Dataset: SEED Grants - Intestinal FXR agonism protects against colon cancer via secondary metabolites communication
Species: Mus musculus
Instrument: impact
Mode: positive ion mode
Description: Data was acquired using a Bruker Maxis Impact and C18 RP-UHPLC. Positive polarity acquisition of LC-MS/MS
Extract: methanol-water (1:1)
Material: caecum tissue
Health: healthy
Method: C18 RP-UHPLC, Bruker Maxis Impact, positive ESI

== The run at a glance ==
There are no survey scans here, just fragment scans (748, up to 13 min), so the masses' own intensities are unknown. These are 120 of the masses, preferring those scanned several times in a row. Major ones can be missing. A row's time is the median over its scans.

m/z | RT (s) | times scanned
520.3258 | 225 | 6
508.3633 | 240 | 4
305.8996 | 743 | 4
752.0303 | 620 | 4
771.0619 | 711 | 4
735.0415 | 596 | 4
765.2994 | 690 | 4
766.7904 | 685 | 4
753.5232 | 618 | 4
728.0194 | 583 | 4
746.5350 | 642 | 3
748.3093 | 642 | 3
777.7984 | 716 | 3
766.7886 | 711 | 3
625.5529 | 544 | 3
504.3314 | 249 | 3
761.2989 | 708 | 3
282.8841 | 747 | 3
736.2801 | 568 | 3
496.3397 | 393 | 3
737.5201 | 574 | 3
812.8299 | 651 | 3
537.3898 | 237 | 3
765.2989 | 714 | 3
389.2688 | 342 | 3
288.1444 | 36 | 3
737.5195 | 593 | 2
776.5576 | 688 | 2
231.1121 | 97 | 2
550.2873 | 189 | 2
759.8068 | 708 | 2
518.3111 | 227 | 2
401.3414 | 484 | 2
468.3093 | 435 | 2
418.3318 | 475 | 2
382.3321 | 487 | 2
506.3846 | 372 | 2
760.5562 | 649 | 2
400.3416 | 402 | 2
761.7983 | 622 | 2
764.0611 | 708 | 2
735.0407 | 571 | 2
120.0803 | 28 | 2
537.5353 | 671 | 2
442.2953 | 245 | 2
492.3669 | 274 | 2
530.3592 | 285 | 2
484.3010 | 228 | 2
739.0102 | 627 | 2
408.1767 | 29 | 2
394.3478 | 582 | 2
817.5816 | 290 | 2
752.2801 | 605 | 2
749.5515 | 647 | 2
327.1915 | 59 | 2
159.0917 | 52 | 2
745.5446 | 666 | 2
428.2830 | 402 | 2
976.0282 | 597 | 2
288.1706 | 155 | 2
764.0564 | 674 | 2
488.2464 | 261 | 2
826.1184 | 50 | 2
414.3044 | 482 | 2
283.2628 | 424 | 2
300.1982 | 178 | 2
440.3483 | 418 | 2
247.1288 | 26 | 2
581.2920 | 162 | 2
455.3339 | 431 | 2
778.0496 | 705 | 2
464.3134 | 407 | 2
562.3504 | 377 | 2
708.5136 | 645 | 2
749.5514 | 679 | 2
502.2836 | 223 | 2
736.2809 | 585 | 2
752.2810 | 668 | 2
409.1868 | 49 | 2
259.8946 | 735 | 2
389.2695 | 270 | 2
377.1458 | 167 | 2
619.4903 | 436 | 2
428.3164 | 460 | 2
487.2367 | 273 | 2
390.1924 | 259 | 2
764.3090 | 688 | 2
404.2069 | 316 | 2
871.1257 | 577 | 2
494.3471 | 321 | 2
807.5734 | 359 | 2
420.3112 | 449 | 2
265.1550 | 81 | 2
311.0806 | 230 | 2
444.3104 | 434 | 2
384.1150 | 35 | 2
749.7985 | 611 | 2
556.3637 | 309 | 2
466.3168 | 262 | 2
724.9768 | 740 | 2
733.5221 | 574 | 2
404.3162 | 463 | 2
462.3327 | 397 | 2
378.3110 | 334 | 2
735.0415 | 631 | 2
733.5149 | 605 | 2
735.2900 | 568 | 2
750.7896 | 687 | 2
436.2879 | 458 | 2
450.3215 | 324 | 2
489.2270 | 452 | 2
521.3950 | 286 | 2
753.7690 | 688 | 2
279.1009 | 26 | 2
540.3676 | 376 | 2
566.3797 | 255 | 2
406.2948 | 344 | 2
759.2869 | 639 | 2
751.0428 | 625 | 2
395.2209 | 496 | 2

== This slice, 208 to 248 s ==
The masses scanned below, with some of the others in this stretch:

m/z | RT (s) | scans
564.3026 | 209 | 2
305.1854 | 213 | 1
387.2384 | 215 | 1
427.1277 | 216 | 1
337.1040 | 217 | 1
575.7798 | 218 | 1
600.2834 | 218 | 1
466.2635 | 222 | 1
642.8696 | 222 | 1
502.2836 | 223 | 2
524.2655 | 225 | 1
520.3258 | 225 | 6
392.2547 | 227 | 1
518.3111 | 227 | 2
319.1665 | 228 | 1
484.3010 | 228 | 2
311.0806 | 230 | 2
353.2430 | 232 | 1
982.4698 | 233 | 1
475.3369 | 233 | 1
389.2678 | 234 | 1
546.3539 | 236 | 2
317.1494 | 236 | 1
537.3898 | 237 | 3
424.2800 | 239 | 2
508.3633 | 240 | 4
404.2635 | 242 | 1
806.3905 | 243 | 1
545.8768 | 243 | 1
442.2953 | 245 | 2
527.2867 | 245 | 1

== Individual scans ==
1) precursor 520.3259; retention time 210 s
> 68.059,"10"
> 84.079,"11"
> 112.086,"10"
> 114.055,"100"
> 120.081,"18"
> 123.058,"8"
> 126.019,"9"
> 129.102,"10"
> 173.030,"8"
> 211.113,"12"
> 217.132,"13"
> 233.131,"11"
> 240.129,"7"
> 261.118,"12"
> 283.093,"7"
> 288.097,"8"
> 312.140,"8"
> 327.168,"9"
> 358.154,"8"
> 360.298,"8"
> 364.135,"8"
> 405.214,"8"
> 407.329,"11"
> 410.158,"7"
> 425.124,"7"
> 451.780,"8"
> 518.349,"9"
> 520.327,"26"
Low-mass fragments fit 126.019 C5H4NO3+, 120.081 C8H10N+, 114.055 C5H8NO2+, 112.086 C5H10N3+. Commonly read as 120.081 (phenylalanine immonium), though other structures fit. No formula scored well. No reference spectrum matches.

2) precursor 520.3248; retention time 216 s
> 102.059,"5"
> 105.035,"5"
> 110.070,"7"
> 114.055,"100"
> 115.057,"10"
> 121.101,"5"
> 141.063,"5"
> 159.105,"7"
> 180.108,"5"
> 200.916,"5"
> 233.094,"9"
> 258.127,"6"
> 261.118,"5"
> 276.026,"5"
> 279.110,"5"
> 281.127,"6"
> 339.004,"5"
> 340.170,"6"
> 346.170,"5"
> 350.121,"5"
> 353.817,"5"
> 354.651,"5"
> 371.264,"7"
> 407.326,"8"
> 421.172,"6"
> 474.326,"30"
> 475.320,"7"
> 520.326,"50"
Low-mass fragments fit 114.055 C5H8NO2+, 110.070 C5H8N3+. No formula scored well. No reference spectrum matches.

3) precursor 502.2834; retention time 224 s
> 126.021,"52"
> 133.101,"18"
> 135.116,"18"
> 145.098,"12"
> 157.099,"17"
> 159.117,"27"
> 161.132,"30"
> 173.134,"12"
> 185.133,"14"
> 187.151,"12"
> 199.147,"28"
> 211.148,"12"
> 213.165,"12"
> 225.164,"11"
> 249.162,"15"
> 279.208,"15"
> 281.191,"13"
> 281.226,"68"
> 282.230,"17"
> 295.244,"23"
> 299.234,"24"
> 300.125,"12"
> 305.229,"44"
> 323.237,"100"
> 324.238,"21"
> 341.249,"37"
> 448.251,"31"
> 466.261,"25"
Likely formula C25H43NO7S ([M+H]+, ion C25H44NO7S+). Estimated probability 0.98. Likely class: Steroids and steroid derivatives.
Annotated peaks: 466.261 = C25H40NO5S+ loss of 2 H2O | 448.251 = C25H38NO4S+ loss of 3 H2O | 323.237 = C23H31O+ | 305.229 = C20H33S+ loss of C5H11NO7 | 300.125 = C14H22NO4S+ | 295.244 = C19H35S+ | 225.164 = C17H21+ | 211.148 = C16H19+ | 199.147 = C15H19+ | 187.151 = C11H23S+ | 161.132 = C12H17+ | 159.117 = C12H15+ | 133.101 = C10H13+ | 126.021 = C2H8NO3S+
Ranked candidates for C25H43NO7S [M+H]+: CC(CC(=O)NCCS(=O)(=O)O)C1CCC2C3C(O)C(O)C4CC(O)CCC4(C)C3CCC12C (in silico): 0.21 | CC12CCC(O)CC1CC(O)C1C2CC(O)C2(C)C(CCCC(=O)NCCS(=O)(=O)O)CCC12: 0.05 | CC(CC(=O)NCCS(=O)(=O)O)C1CCC2C3C(O)CC4CC(O)CCC4(C)C3CC(O)C12C: 0.03 | something else: 0.71

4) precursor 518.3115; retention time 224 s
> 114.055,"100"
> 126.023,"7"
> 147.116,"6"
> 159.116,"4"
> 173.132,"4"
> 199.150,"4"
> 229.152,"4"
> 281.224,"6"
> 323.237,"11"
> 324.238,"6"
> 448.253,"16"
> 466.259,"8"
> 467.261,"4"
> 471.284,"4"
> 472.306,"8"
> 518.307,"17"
Low-mass fragments fit 147.116 C11H15+, 114.055 C5H8NO2+. No formula scored well. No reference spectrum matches.

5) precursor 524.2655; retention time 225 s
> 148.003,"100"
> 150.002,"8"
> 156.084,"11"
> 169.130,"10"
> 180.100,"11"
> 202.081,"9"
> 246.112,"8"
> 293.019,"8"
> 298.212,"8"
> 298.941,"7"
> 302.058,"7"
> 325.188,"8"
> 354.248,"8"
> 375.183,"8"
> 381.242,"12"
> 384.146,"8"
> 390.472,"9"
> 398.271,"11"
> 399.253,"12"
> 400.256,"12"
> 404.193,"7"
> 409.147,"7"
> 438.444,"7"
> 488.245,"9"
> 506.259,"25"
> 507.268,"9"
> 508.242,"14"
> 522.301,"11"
Elutes with scan 3, and together they fit one molecule, C25H43NO7S, as [M+H]+ there and [M+Na]+ here. That would make the ion C25H43NNaO7S+.
Annotated peaks: 400.256 = C23H37NaO4+• | 399.253 = C20H40NaO4S+ loss of C5H3NO3 | 381.242 = C20H38NaO3S+ loss of C5H5NO4 | 375.183 = C18H31O6S+ loss of C7H12NNaO | 354.248 = C16H36NO7+ loss of C9H7NaS | 298.212 = C18H29NNaO+ | 156.084 = C8H14NS+

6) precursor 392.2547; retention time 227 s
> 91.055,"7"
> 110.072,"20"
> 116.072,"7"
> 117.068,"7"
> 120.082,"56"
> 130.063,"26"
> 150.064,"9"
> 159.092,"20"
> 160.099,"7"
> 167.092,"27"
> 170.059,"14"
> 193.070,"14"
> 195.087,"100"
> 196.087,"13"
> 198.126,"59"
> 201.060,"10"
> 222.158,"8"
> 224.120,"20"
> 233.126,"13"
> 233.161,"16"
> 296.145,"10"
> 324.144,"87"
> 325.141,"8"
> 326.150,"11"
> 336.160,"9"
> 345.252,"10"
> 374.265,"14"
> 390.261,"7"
Tentative composition C21H34N3O4+. A better scan would help confirm this.

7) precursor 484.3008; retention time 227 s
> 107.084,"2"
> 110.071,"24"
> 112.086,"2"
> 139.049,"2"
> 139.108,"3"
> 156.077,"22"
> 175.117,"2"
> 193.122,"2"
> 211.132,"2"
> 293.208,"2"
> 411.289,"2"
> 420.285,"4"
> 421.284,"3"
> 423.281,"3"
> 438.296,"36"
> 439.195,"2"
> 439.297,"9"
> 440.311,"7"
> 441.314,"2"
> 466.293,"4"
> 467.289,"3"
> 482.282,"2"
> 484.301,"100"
Precursor loses CO2 to 440.311, CH2O2 to 438.296, CH2O2 + H2O to 420.285. Ranked ion formulas (unconfirmed): C24H42N3O7+, score 0.63. Top candidate: [M+H]+ of C24H41N3O7. If C24H42N3O7+: assigned ions: 466.293 C24H40N3O6+, 440.311 C23H42N3O5+, 438.296 C23H40N3O5+, 420.285 C23H38N3O4+, 211.132 C12H19O3+, 193.122 C12H17O2+, 156.077 C6H10N3O2+, 139.049 C6H7N2O2+, 110.071 C5H8N3+. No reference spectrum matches.

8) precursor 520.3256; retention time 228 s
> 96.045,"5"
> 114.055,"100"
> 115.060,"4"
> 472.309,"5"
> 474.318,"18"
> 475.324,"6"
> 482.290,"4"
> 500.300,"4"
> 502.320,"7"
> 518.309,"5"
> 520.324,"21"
Precursor loses CH2O2 to 474.318. Low-mass fragments fit 114.055 C5H8NO2+, 96.045 C5H6NO+. No formula scored well. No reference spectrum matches.

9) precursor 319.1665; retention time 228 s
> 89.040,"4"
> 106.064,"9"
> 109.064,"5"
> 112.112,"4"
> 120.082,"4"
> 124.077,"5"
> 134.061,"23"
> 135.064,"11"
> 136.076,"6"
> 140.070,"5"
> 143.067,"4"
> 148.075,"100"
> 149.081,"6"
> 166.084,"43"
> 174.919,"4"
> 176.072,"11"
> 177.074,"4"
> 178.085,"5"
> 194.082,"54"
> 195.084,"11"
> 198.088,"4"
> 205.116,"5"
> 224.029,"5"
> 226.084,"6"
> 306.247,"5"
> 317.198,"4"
Likely formula C17H22N2O4 ([M+H]+, ion C17H23N2O4+). Estimated probability 0.84.
Annotated peaks: 194.082 = C10H12NO3+ loss of C7H11NO | 148.075 = C9H10NO+ loss of C8H13NO3 | 140.070 = C7H10NO2+ loss of C10H13NO2 | 136.076 = C8H10NO+ loss of C9H13NO3 | 112.112 = C7H14N+ | 109.064 = C7H9O+ | 106.064 = C7H8N+

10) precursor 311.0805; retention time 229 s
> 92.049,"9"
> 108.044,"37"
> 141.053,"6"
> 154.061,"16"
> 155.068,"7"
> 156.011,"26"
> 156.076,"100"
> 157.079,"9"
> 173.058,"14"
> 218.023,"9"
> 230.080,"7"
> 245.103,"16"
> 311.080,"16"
Composition C12H15N4O4S+; not identified further. Estimated probability 1.00. Likely class: Benzene and substituted derivatives.
Annotated peaks: 311.080 = C12H15N4O4S+ precursor | 245.103 = C12H13N4O2+ loss of H2O2S | 218.023 = C6H8N3O4S+ loss of C6H7N | 173.058 = C9H7N3O+• | 156.076 = C6H10N3O2+ loss of C6H5NO2S | 156.011 = C6H6NO2S+ loss of C6H9N3O2 | 154.061 = C6H8N3O2+ loss of C6H7NO2S | 108.044 = C6H6NO+ | 92.049 = C6H6N+

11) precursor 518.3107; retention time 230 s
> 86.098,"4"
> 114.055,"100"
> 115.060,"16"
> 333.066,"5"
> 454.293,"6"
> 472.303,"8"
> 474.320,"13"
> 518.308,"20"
Precursor loses CO2 to 474.320. Low-mass fragments fit 114.055 C5H8NO2+. No formula scored well. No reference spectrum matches.

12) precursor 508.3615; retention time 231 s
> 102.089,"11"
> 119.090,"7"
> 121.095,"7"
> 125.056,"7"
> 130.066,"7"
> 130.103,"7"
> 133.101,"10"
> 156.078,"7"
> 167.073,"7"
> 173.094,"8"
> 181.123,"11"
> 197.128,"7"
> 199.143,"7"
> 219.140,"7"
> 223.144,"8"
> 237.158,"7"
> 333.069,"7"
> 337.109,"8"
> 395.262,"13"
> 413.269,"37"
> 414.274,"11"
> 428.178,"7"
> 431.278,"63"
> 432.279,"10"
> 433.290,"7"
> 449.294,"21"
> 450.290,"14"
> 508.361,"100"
Tentative composition C29H50NO6+. A better scan would help confirm this.

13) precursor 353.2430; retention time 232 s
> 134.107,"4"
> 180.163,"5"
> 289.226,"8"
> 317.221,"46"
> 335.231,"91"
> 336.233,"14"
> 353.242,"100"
Likely formula C19H32N2O4 ([M+H]+, ion C19H33N2O4+). Estimated probability 0.91.
Annotated peaks: 353.242 = C19H33N2O4+ precursor | 335.231 = C19H31N2O3+ loss of H2O | 317.221 = C19H29N2O2+ loss of 2 H2O | 289.226 = C18H29N2O+ loss of CH2O2 + H2O

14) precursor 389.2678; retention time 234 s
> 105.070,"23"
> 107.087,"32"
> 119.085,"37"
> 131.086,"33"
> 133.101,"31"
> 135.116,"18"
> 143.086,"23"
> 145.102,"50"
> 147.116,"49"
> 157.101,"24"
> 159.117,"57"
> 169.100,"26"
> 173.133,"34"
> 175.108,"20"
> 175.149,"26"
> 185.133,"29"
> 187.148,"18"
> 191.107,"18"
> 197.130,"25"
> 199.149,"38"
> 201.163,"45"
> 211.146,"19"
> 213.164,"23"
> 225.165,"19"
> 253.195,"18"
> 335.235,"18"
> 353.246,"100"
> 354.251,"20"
Likely formula C24H36O4 ([M+H]+, ion C24H37O4+). Estimated probability 0.78.
Annotated peaks: 353.246 = C24H33O2+ loss of 2 H2O | 335.235 = C24H31O+ loss of 3 H2O | 253.195 = C19H25+ loss of C5H12O4 | 213.164 = C16H21+ loss of C8H16O4 | 201.163 = C15H21+ loss of C9H16O4 | 191.107 = C12H15O2+ loss of C12H22O2 | 187.148 = C14H19+ | 185.133 = C14H17+ | 173.133 = C13H17+ | 169.100 = C13H13+ | 159.117 = C12H15+ | 157.101 = C12H13+ | 147.116 = C11H15+ | 145.102 = C11H13+ | 143.086 = C11H11+ | 135.116 = C10H15+ | 133.101 = C10H13+ | 131.086 = C10H11+ | 119.085 = C9H11+ | 105.070 = C8H9+

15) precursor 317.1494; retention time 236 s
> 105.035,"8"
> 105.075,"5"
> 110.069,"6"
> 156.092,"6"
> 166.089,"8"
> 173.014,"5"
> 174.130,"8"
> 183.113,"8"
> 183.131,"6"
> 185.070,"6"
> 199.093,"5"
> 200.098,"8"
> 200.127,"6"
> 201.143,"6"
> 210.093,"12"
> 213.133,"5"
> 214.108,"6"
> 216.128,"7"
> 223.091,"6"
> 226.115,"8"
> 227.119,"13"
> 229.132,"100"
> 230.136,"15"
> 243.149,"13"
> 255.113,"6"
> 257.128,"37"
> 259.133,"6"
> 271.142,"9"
Likely formula C17H20N2O4 ([M+H]+, ion C17H21N2O4+). Estimated probability 0.79.
Annotated peaks: 257.128 = C15H17N2O2+ loss of C2H4O2 | 255.113 = C15H15N2O2+ loss of C2H6O2 | 243.149 = C15H19N2O+ loss of C2H2O3 | 229.132 = C14H17N2O+ loss of C3H4O3 | 227.119 = C14H15N2O+ loss of C3H6O3 | 214.108 = C10H16NO4+ loss of C7H5N | 185.070 = C11H9N2O+ loss of C6H12O3 | 183.113 = C9H15N2O2+ loss of C8H6O2

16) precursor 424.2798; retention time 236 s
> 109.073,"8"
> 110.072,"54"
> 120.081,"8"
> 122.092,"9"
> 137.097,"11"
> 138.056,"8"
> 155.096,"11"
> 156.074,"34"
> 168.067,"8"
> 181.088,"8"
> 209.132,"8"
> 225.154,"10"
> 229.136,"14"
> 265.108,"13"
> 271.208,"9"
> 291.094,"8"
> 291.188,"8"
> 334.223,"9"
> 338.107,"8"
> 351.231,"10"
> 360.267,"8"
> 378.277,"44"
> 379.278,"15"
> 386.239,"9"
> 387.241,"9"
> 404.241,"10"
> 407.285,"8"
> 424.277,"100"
Low-mass fragments fit 120.081 C8H10N+. Commonly read as 120.081 (phenylalanine immonium), though other structures fit. No formula scored well. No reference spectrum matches.

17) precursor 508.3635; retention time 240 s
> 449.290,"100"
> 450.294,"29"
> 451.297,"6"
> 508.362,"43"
Tentative composition C29H50NO6+. A better scan would help confirm this. Estimated probability 0.75.
Annotated peaks: 508.362 = C29H50NO6+ precursor | 449.290 = C26H41O6+ loss of C3H9N

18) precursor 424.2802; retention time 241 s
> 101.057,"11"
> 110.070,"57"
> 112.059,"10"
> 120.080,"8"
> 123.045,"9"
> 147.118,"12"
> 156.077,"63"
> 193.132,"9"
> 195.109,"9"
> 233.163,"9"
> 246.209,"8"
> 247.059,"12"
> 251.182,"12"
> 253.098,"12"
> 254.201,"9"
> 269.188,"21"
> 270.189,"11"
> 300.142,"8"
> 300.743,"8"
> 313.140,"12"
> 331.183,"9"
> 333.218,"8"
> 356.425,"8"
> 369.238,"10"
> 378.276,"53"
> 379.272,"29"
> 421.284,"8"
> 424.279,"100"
Likely formula C22H37N3O5 ([M+H]+, ion C22H38N3O5+).

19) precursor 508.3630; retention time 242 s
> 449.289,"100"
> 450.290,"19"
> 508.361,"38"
Tentative composition C29H50NO6+. A better scan would help confirm this. Estimated probability 0.76.
Annotated peaks: 508.361 = C29H50NO6+ precursor | 449.289 = C26H41O6+ loss of C3H9N

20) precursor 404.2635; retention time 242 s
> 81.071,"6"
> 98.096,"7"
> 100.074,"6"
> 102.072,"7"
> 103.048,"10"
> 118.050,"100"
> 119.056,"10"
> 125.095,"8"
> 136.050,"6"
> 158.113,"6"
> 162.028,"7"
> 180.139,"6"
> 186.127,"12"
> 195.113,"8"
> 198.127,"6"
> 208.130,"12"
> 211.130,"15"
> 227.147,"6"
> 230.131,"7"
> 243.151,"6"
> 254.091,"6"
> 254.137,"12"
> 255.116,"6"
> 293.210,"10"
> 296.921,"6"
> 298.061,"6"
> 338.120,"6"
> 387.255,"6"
Tentative composition C20H38NO7+. Estimated probability 0.54.
Annotated peaks: 293.210 = C18H29O3+ | 198.127 = C14H16N+ | 186.127 = C13H16N+ | 180.139 = C11H18NO+ | 125.095 = C8H13O+ | 118.050 = C4H8NO3+ | 98.096 = C6H12N+
Ranked candidates for C20H37NO7 [M+H]+: CC(CCCCCCCCCCCCC(=O)N(O)C(C(=O)O)C(C)O)C(=O)O: 0.05 | CC(O)C(C(=O)O)N(O)C(=O)CCCCCCCCCCCCCCC(=O)O: 0.05 | something else: 0.90

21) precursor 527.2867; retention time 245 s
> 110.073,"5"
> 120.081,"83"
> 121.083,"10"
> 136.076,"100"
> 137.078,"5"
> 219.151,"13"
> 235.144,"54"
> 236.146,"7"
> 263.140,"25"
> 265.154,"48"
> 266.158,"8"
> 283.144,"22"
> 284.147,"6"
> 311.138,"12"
Likely formula C28H38N4O6 ([M+H]+, ion C28H39N4O6+). Estimated probability 1.00.
Annotated peaks: 311.138 = C18H19N2O3+ | 283.144 = C17H19N2O2+ | 265.154 = C14H21N2O3+ | 263.140 = C14H19N2O3+ | 235.144 = C13H19N2O2+ | 136.076 = C8H10NO+ | 120.081 = C8H10N+
Ranked candidates for C28H38N4O6 [M+H]+: CC(C)C(N)C(=O)NC(Cc1ccc(O)cc1)C(=O)NC(Cc1ccccc1)C(=O)NC(C(=O)O)C(C)C (in silico): 0.19 | something else: 0.81

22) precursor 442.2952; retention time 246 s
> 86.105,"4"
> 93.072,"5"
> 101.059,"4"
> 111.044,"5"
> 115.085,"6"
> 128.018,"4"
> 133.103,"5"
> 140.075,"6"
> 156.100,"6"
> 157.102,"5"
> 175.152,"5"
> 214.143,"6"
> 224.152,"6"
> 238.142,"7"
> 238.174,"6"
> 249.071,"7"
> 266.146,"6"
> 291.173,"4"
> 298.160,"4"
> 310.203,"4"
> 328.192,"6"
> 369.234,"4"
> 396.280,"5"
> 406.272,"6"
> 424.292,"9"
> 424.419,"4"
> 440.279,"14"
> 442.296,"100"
Tentative composition C27H40NO4+.

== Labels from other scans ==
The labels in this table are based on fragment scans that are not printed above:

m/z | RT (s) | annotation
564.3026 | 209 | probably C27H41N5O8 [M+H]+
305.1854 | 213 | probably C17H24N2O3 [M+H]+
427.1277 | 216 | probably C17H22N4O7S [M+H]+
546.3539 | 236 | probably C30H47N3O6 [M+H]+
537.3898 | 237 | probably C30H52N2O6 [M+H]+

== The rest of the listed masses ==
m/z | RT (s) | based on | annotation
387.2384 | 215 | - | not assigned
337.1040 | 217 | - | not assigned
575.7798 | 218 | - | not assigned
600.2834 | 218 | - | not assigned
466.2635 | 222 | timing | probably [M+H-2H2O]+ of the molecule that gives 502.2836 (C25H43NO7S)
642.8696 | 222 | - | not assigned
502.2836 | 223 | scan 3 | probably C25H43NO7S [M+H]+
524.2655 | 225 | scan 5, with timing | probably [M+Na]+ of the molecule that gives 502.2836 (C25H43NO7S)
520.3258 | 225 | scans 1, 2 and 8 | not assigned
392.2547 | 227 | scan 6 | tentatively C21H34N3O4+
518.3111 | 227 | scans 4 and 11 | not assigned
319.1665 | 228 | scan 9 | probably C17H22N2O4 [M+H]+
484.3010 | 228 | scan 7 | not assigned
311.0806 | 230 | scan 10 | C12H15N4O4S+
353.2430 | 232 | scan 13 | probably C19H32N2O4 [M+H]+
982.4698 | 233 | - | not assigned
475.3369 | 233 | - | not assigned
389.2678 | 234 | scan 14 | probably C24H36O4 [M+H]+
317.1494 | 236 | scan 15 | probably C17H20N2O4 [M+H]+
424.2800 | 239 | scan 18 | probably C22H37N3O5 [M+H]+
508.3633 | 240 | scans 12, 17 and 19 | tentatively C29H50NO6+
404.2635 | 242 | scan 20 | tentatively C20H38NO7+
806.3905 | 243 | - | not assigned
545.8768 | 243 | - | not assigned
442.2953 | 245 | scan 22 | tentatively C27H40NO4+
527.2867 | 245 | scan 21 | probably C28H38N4O6 [M+H]+

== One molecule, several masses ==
- At 223 s, 3 masses probably come from one molecule, C25H43NO7S: 502.2836 [M+H]+, 524.2655 [M+Na]+ and 466.2635 [M+H-2H2O]+.